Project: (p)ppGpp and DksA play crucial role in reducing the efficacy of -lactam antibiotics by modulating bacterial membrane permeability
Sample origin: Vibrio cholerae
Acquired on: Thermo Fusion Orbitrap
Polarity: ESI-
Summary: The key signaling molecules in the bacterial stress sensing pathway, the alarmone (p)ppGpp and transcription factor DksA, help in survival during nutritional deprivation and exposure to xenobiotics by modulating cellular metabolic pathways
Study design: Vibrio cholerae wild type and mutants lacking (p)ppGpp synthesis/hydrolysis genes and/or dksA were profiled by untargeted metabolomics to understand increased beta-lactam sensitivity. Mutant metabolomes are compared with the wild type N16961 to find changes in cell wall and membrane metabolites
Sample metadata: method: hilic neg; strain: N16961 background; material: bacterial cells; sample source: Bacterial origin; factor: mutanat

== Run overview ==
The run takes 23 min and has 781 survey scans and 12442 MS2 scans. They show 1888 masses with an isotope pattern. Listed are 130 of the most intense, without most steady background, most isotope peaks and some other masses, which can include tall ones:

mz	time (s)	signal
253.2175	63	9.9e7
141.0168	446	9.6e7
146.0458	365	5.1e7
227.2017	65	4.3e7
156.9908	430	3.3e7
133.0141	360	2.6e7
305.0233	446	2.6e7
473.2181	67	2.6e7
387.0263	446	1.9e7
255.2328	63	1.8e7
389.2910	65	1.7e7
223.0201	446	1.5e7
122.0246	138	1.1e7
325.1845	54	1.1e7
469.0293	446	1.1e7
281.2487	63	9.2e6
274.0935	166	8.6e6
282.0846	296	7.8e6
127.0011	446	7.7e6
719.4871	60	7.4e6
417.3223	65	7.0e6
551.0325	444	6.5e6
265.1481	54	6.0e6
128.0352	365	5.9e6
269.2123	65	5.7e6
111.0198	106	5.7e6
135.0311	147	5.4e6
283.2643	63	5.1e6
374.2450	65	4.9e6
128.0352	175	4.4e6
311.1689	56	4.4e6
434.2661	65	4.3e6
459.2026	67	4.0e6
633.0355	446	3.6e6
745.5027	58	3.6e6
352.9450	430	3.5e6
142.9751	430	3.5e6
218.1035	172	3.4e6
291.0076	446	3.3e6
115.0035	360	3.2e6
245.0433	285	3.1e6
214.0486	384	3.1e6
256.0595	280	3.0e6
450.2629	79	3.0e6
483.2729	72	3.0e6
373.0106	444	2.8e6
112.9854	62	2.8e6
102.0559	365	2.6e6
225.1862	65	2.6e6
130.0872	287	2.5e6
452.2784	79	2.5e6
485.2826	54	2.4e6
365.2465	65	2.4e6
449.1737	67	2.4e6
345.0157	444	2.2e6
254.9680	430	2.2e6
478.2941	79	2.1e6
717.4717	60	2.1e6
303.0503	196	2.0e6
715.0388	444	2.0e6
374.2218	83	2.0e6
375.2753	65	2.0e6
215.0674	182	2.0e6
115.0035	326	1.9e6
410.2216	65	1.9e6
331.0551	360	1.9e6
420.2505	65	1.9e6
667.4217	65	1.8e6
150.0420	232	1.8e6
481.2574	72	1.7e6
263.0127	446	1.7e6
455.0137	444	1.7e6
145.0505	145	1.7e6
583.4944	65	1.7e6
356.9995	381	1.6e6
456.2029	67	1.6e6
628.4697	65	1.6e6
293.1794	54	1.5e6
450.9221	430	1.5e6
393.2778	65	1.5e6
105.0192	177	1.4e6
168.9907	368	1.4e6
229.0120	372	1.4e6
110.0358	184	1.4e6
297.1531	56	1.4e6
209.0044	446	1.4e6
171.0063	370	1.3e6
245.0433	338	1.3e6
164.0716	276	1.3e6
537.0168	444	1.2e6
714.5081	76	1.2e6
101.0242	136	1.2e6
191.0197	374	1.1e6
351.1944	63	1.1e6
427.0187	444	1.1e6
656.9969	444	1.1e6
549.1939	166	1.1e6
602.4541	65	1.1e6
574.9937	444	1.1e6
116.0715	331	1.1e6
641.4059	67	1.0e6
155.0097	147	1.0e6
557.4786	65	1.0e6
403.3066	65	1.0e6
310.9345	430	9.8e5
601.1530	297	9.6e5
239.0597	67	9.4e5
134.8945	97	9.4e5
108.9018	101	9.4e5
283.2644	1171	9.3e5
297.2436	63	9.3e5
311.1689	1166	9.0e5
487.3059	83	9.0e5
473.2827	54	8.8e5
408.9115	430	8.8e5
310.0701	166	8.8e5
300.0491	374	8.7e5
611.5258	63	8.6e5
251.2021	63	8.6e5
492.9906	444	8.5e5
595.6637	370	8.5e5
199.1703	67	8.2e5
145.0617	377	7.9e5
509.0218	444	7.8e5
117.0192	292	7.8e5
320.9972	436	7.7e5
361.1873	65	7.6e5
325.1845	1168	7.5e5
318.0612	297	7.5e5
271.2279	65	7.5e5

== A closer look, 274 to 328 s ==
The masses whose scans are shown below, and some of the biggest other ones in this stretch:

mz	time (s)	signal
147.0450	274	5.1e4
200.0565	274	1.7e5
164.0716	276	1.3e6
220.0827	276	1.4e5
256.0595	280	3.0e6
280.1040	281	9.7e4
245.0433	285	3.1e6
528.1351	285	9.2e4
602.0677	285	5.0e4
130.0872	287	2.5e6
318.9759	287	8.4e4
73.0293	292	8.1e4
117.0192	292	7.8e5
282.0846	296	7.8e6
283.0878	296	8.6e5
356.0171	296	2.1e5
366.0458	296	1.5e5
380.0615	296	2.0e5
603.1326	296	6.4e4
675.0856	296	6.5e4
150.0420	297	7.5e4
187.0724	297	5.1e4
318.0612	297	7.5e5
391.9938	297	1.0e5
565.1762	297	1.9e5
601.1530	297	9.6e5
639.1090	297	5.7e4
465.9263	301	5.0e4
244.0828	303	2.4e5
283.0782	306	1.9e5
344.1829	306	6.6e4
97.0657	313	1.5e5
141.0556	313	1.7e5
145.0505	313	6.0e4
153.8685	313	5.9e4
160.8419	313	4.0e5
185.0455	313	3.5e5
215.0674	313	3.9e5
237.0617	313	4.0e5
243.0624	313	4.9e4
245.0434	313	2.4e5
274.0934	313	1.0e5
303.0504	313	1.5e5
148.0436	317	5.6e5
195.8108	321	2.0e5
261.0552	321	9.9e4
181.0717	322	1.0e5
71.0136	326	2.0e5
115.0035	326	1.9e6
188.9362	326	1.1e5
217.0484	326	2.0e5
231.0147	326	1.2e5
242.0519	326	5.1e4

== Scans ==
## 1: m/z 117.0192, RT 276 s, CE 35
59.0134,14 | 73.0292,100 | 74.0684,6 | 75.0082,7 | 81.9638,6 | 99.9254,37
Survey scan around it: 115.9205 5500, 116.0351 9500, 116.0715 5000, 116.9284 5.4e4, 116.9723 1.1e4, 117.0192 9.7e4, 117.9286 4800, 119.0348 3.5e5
The ion is C4H5O4-. (p = 1.00).
Peak assignments: m/z 75.0082 C2H3O3- (C2H2O lost); m/z 73.0292 C3H5O2- (CO2 lost); m/z 59.0134 C2H3O2- (C2H2O2 lost)

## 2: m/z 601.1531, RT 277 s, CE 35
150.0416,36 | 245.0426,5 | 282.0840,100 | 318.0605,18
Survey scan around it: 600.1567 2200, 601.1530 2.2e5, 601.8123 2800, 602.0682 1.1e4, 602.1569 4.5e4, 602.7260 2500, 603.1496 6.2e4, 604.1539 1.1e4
The ion is C20H26ClN10O10-. This ion alone may not settle the call. (p = 0.97).
Peak assignments: m/z 150.0416 C5H4N5O-

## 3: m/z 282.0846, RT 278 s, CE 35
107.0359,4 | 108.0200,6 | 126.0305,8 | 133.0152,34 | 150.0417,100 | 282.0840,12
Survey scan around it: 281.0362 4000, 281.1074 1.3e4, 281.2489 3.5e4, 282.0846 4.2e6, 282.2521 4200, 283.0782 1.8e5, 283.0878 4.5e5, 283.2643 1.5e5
Guanosine, C10H13N5O5, [M-H]-, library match (level 2). SMILES Nc1nc(=O)c2ncn(C3OC(CO)C(O)C3O)c2[nH]1 Isomers are not excluded. (Nucleosides, nucleotides, and analogues > Purine nucleosides).
Peak assignments: m/z 282.0840 precursor; m/z 150.0417 C5H4N5O- (*n1cnc2c(=O)nc(N)[nH]c21); m/z 126.0305 C4H4N3O2- (C6H8N2O3 lost); m/z 108.0200 C4H2N3O- (C6H10N2O4 lost); m/z 107.0359 C4H3N4- (C6H9NO5 lost)

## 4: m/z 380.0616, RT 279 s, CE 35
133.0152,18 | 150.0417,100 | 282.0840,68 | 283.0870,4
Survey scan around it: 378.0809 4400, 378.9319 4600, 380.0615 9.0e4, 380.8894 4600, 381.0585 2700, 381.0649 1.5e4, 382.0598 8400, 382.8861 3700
Formula C10H16N5O9P ([M-H]-), rings plus double bonds: 6. No structure assigned.
Peak assignments: m/z 282.0840 C10H12N5O5- (H3PO4 lost); m/z 150.0417 C5H4N5O-

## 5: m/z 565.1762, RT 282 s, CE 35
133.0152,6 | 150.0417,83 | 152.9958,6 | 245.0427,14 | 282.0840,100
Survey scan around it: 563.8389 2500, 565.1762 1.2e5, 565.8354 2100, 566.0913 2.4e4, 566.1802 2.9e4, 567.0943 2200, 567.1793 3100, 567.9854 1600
Appears at about the same time as scan 3, and the two masses fit one molecule, C10H13N5O5, as [M-H]- there and [2M-H]- here. So this ion is probably C20H25N10O10-.
Peak assignments: m/z 245.0427 C9H5N6O3-; m/z 150.0417 C5H4N5O-

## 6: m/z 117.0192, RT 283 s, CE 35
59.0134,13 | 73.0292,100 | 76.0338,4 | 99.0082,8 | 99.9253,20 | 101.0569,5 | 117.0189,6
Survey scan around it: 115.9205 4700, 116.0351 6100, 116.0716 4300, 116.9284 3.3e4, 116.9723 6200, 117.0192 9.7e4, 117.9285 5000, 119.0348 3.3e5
The ion is C4H5O4-. (p = 1.00).
Peak assignments: m/z 117.0189 precursor; m/z 99.0082 C4H3O3- (H2O lost); m/z 73.0292 C3H5O2- (CO2 lost); m/z 59.0134 C2H3O2- (C2H2O2 lost)

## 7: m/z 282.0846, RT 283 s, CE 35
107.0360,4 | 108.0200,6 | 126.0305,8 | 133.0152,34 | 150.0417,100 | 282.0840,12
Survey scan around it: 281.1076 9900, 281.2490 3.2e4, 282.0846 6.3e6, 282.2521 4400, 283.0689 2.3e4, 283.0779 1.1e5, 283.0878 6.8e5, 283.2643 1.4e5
Neutral formula C10H13N5O5 ([M-H]-); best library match Guanosine, SMILES Nc1nc(=O)c2ncn(C3OC(CO)C(O)C3O)c2[nH]1. (Nucleosides, nucleotides, and analogues > Purine nucleosides).
Peak assignments: m/z 282.0840 precursor; m/z 150.0417 C5H4N5O- (*n1cnc2c(=O)nc(N)[nH]c21); m/z 126.0305 C4H4N3O2- (C6H8N2O3 lost); m/z 108.0200 C4H2N3O- (C6H10N2O4 lost); m/z 107.0360 C4H3N4- (C6H9NO5 lost)

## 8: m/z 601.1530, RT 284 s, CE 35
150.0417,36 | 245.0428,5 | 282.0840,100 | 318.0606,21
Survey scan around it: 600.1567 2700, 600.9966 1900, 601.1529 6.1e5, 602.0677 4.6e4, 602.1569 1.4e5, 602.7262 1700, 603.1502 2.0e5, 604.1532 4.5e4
The ion is C20H26ClN10O10-. This ion alone may not settle the call. (p = 0.97).
Peak assignments: m/z 150.0417 C5H4N5O-

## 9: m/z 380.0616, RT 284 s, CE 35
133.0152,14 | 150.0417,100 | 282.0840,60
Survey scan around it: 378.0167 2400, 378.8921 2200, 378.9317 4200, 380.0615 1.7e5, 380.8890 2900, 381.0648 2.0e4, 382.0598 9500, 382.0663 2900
C10H15N5O9P- fits the precursor's mass; [M-H]- of C10H16N5O9P. Structure not assigned.
Peak assignments: m/z 282.0840 C10H12N5O5- (H3PO4 lost); m/z 150.0417 C5H4N5O-

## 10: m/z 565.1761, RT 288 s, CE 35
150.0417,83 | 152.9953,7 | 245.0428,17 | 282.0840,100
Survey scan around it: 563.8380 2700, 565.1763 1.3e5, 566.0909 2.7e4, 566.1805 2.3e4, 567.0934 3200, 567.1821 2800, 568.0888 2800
Comes out with scan 3, and together they fit one molecule, C10H13N5O5, as [M-H]- there and [2M-H]- here. So this ion is probably C20H25N10O10-.
Peak assignments: m/z 245.0428 C9H5N6O3-; m/z 150.0417 C5H4N5O-

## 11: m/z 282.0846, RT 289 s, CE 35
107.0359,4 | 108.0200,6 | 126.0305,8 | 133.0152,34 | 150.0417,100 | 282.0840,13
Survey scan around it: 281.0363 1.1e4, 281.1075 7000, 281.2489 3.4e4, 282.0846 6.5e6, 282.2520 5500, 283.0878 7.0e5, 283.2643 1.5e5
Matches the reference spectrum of Guanosine. Formula C10H13N5O5, ion [M-H]-, structure Nc1nc(=O)c2ncn(C3OC(CO)C(O)C3O)c2[nH]1. Class: Nucleosides, nucleotides, and analogues / Purine nucleosides.
Peak assignments: m/z 282.0840 precursor; m/z 150.0417 C5H4N5O- (*n1cnc2c(=O)nc(N)[nH]c21); m/z 126.0305 C4H4N3O2- (C6H8N2O3 lost); m/z 108.0200 C4H2N3O- (C6H10N2O4 lost); m/z 107.0359 C4H3N4- (C6H9NO5 lost)

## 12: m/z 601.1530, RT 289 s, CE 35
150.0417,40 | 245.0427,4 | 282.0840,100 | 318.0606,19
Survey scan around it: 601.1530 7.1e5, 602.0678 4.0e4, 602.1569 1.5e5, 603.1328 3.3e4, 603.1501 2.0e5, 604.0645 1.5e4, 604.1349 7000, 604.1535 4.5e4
The ion is C20H26ClN10O10-. This ion alone may not settle the call. (p = 0.97).
Peak assignments: m/z 150.0417 C5H4N5O-

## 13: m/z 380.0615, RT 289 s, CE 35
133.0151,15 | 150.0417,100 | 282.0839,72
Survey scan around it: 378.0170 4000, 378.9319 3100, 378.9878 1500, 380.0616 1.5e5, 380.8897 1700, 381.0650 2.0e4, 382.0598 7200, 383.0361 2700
Ion C10H15N5O9P-; neutral C10H16N5O9P, RDBE 6; structure open.
Peak assignments: m/z 282.0839 C10H12N5O5- (H3PO4 lost); m/z 150.0417 C5H4N5O-

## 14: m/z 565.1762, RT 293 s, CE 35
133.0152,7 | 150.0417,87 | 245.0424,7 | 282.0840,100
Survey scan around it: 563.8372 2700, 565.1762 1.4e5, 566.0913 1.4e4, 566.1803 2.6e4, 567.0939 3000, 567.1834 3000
This mass peaks at the same time as that of scan 3, and together they fit one molecule, C10H13N5O5, as [M-H]- there and [2M-H]- here. The ion is then C20H25N10O10-.
Peak assignments: m/z 245.0424 C9H5N6O3-; m/z 150.0417 C5H4N5O-

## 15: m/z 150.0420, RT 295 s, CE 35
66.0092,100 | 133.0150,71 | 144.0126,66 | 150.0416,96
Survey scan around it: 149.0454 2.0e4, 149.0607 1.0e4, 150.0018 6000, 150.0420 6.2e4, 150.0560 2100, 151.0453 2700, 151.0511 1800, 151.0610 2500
This mass peaks at the same time as that of scan 3, which has this ion among its fragments, so it may be a piece formed before the scan. From this scan alone: The ion is C5H4N5O-. May be an in-source fragment. (p = 1.00)

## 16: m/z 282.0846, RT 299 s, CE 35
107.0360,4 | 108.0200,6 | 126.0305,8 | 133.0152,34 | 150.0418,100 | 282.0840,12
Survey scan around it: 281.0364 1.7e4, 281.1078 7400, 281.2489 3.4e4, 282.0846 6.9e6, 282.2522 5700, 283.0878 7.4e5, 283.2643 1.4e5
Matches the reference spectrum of Guanosine. Formula C10H13N5O5, ion [M-H]-, structure Nc1nc(=O)c2ncn(C3OC(CO)C(O)C3O)c2[nH]1. Class: Nucleosides, nucleotides, and analogues / Purine nucleosides.
Peak assignments: m/z 282.0840 precursor; m/z 150.0418 C5H4N5O- (*n1cnc2c(=O)nc(N)[nH]c21); m/z 126.0305 C4H4N3O2- (C6H8N2O3 lost); m/z 108.0200 C4H2N3O- (C6H10N2O4 lost); m/z 107.0360 C4H3N4- (C6H9NO5 lost)

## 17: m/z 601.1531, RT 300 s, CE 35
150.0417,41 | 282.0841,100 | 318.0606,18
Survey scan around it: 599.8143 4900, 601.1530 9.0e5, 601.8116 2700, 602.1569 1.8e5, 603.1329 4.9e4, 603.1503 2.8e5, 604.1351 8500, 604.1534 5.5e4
The ion is C20H26ClN10O10-. This ion alone may not settle the call. (p = 0.97).
Peak assignments: m/z 150.0417 C5H4N5O-

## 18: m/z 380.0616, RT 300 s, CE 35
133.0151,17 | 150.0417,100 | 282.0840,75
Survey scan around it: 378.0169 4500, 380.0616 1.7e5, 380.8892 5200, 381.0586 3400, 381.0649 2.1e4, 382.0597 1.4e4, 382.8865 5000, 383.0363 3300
Formula only (level 4): C10H16N5O9P, [M-H]-.
Peak assignments: m/z 282.0840 C10H12N5O5- (H3PO4 lost); m/z 150.0417 C5H4N5O-

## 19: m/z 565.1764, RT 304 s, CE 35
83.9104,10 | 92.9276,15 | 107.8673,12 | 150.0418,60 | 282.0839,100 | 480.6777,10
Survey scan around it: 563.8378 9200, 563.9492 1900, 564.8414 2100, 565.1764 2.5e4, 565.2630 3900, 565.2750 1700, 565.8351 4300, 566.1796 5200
This mass peaks at the same time as that of scan 3, and the two masses fit one molecule, C10H13N5O5, as [M-H]- there and [2M-H]- here. So this ion is probably C20H25N10O10-.
Peak assignments: m/z 150.0418 C5H4N5O-

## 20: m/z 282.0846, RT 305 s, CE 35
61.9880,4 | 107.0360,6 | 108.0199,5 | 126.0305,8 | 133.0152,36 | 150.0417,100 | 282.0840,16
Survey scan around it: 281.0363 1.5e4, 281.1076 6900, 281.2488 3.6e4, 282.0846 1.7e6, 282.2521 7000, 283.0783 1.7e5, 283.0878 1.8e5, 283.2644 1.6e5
[M-H]- of Guanosine (C10H13N5O5); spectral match. Nc1nc(=O)c2ncn(C3OC(CO)C(O)C3O)c2[nH]1 Isomers are not excluded. Compound class: Nucleosides, nucleotides, and analogues / Purine nucleosides.
Peak assignments: m/z 282.0840 precursor; m/z 150.0417 C5H4N5O- (*n1cnc2c(=O)nc(N)[nH]c21); m/z 126.0305 C4H4N3O2- (C6H8N2O3 lost); m/z 108.0199 C4H2N3O- (C6H10N2O4 lost); m/z 107.0360 C4H3N4- (C6H9NO5 lost)

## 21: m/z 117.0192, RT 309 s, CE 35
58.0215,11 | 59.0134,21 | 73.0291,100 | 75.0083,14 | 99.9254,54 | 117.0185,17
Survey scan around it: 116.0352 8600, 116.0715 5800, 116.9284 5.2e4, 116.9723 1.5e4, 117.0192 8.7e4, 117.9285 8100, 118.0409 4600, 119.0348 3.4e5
The ion is C4H5O4-. (p = 1.00).
Peak assignments: m/z 117.0185 precursor; m/z 75.0083 C2H3O3- (C2H2O lost); m/z 73.0291 C3H5O2- (CO2 lost); m/z 59.0134 C2H3O2- (C2H2O2 lost)

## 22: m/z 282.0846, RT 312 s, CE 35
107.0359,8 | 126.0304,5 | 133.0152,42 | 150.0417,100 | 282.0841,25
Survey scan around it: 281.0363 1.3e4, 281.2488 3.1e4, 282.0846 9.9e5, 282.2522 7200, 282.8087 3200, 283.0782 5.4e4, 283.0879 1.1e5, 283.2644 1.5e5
[M-H]- of Guanosine (C10H13N5O5); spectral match. Nc1nc(=O)c2ncn(C3OC(CO)C(O)C3O)c2[nH]1. (Nucleosides, nucleotides, and analogues > Purine nucleosides).
Peak assignments: m/z 282.0841 precursor; m/z 150.0417 C5H4N5O- (*n1cnc2c(=O)nc(N)[nH]c21); m/z 126.0304 C4H4N3O2- (C6H8N2O3 lost); m/z 107.0359 C4H3N4- (C6H9NO5 lost)

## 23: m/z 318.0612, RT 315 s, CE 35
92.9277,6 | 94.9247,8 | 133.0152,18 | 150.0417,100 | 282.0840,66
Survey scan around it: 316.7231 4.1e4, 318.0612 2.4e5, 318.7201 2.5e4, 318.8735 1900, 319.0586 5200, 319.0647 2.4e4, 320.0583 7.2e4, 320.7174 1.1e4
This mass peaks at the same time as that of scan 3, and together they fit one molecule, C10H13N5O5, as [M-H]- there and [M+Cl]- here. Likely Guanosine, Nc1nc2c(ncn2C2OC(CO)C(O)C2O)c(=O)[nH]1 (C10H13N5O5, [M+Cl]-). (p = 0.87). Likely class: Purine nucleosides.
Peak assignments: m/z 282.0840 C10H12N5O5- (HCl lost); m/z 150.0417 C5H4N5O- (*n1cnc2c(=O)[nH]c(N)nc21)
Structure candidates for C10H13N5O5 [M+Cl]-, most likely first: Guanosine, Nc1nc2c(ncn2C2OC(CO)C(O)C2O)c(=O)[nH]1, p=0.87; not listed, p=0.13

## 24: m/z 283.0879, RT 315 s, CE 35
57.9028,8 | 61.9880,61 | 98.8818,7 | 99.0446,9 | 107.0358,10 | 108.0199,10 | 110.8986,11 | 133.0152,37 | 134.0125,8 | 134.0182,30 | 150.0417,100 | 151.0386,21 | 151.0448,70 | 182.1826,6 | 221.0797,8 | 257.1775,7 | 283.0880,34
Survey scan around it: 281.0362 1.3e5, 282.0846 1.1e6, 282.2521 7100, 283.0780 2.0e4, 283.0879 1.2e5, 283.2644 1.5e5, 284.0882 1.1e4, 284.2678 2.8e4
The ion is C10H12N5O5-. The selected precursor is its M+1 isotope peak. (p = 0.96) The spectrum may be mixed.

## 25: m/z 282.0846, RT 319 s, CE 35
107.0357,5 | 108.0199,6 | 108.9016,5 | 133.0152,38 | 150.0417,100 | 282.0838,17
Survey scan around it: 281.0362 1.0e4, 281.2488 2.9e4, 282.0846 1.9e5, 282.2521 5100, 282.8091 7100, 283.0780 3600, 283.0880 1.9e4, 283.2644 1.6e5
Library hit: Guanosine; C10H13N5O5; [M-H]-; C1(O)C(O)C(CO)OC1n1cnc2c(=O)nc(N)[nH]c21. Class: Nucleosides, nucleotides, and analogues / Purine nucleosides.
Peak assignments: m/z 282.0838 precursor; m/z 150.0417 C5H4N5O- (*n1cnc2c(=O)nc(N)[nH]c21); m/z 108.0199 C4H2N3O- (C6H10N2O4 lost); m/z 107.0357 C4H3N4- (C6H9NO5 lost)

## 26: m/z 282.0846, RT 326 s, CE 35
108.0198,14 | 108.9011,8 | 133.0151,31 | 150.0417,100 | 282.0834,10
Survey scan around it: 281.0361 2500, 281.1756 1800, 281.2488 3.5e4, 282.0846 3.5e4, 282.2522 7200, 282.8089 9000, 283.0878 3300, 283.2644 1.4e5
Likely Guanosine, Nc1nc2c(ncn2C2OC(CO)C(O)C2O)c(=O)[nH]1 (C10H13N5O5, [M-H]-). (p = 0.82). Likely class: Purine nucleosides.
Peak assignments: m/z 282.0834 precursor; m/z 150.0417 C5H4N5O- (*n1cnc2c(=O)[nH]c(N)nc21); m/z 108.0198 C4H2N3O- (C6H10N2O4 lost)
Structure candidates for C10H13N5O5 [M-H]-, most likely first: Guanosine, Nc1nc2c(ncn2C2OC(CO)C(O)C2O)c(=O)[nH]1, p=0.82; not listed, p=0.18

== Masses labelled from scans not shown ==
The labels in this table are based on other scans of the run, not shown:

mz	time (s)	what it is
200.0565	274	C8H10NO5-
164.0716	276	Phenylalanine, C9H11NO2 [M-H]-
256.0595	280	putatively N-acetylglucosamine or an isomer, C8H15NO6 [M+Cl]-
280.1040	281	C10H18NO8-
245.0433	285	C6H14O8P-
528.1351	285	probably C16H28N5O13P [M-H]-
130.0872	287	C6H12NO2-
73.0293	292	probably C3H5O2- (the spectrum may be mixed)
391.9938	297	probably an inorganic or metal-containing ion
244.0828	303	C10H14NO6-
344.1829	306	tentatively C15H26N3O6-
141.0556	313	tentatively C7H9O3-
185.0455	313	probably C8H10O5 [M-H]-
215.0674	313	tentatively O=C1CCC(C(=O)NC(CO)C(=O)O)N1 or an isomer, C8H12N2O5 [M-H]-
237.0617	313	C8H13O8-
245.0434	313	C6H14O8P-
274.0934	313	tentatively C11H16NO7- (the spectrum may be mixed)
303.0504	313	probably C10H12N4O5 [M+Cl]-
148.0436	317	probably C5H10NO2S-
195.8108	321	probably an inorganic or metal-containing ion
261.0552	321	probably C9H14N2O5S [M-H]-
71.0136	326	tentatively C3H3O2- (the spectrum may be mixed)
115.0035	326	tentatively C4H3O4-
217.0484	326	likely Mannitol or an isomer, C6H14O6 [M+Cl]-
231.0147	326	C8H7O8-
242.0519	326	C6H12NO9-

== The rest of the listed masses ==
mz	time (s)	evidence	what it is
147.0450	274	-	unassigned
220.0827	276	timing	probably [M-H]- of the molecule that gives 256.0595 (putatively N-acetylglucosamine or an isomer)
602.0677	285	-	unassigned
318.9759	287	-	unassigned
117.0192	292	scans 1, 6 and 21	C4H5O4-
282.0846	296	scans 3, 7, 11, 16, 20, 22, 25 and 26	putatively Guanosine, C10H13N5O5 [M-H]-
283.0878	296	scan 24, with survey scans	probably an isotope peak of 282.0846
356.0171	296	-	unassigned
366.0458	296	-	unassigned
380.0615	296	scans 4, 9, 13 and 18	probably C10H16N5O9P [M-H]-
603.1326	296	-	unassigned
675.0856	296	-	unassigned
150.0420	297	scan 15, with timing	C5H4N5O-, probably an in-source fragment of the molecule that gives 282.0846 (putatively Guanosine)
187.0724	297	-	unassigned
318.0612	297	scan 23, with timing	probably [M+Cl]- of the molecule that gives 282.0846 (putatively Guanosine)
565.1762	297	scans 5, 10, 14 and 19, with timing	probably [2M-H]- of the molecule that gives 282.0846 (putatively Guanosine)
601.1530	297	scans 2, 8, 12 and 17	probably C20H26ClN10O10-
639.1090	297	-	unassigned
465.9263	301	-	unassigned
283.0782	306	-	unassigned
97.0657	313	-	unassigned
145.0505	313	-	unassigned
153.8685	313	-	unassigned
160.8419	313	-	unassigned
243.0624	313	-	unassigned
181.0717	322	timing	probably [M-H]- of the molecule that gives 217.0484 (likely Mannitol or an isomer)
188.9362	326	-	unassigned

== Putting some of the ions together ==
- At 280 s, 2 masses probably come from one molecule, putatively N-acetylglucosamine or an isomer (C8H15NO6): 256.0595 [M+Cl]- and 220.0827 [M-H]-.
- At 296 s, 4 masses probably come from one molecule, putatively Guanosine (C10H13N5O5): 282.0846 [M-H]-, 318.0612 [M+Cl]-, 565.1762 [2M-H]- and 150.0420 fragment.
- At 326 s, 2 masses probably come from one molecule, likely Mannitol or an isomer (C6H14O6): 217.0484 [M+Cl]- and 181.0717 [M-H]-.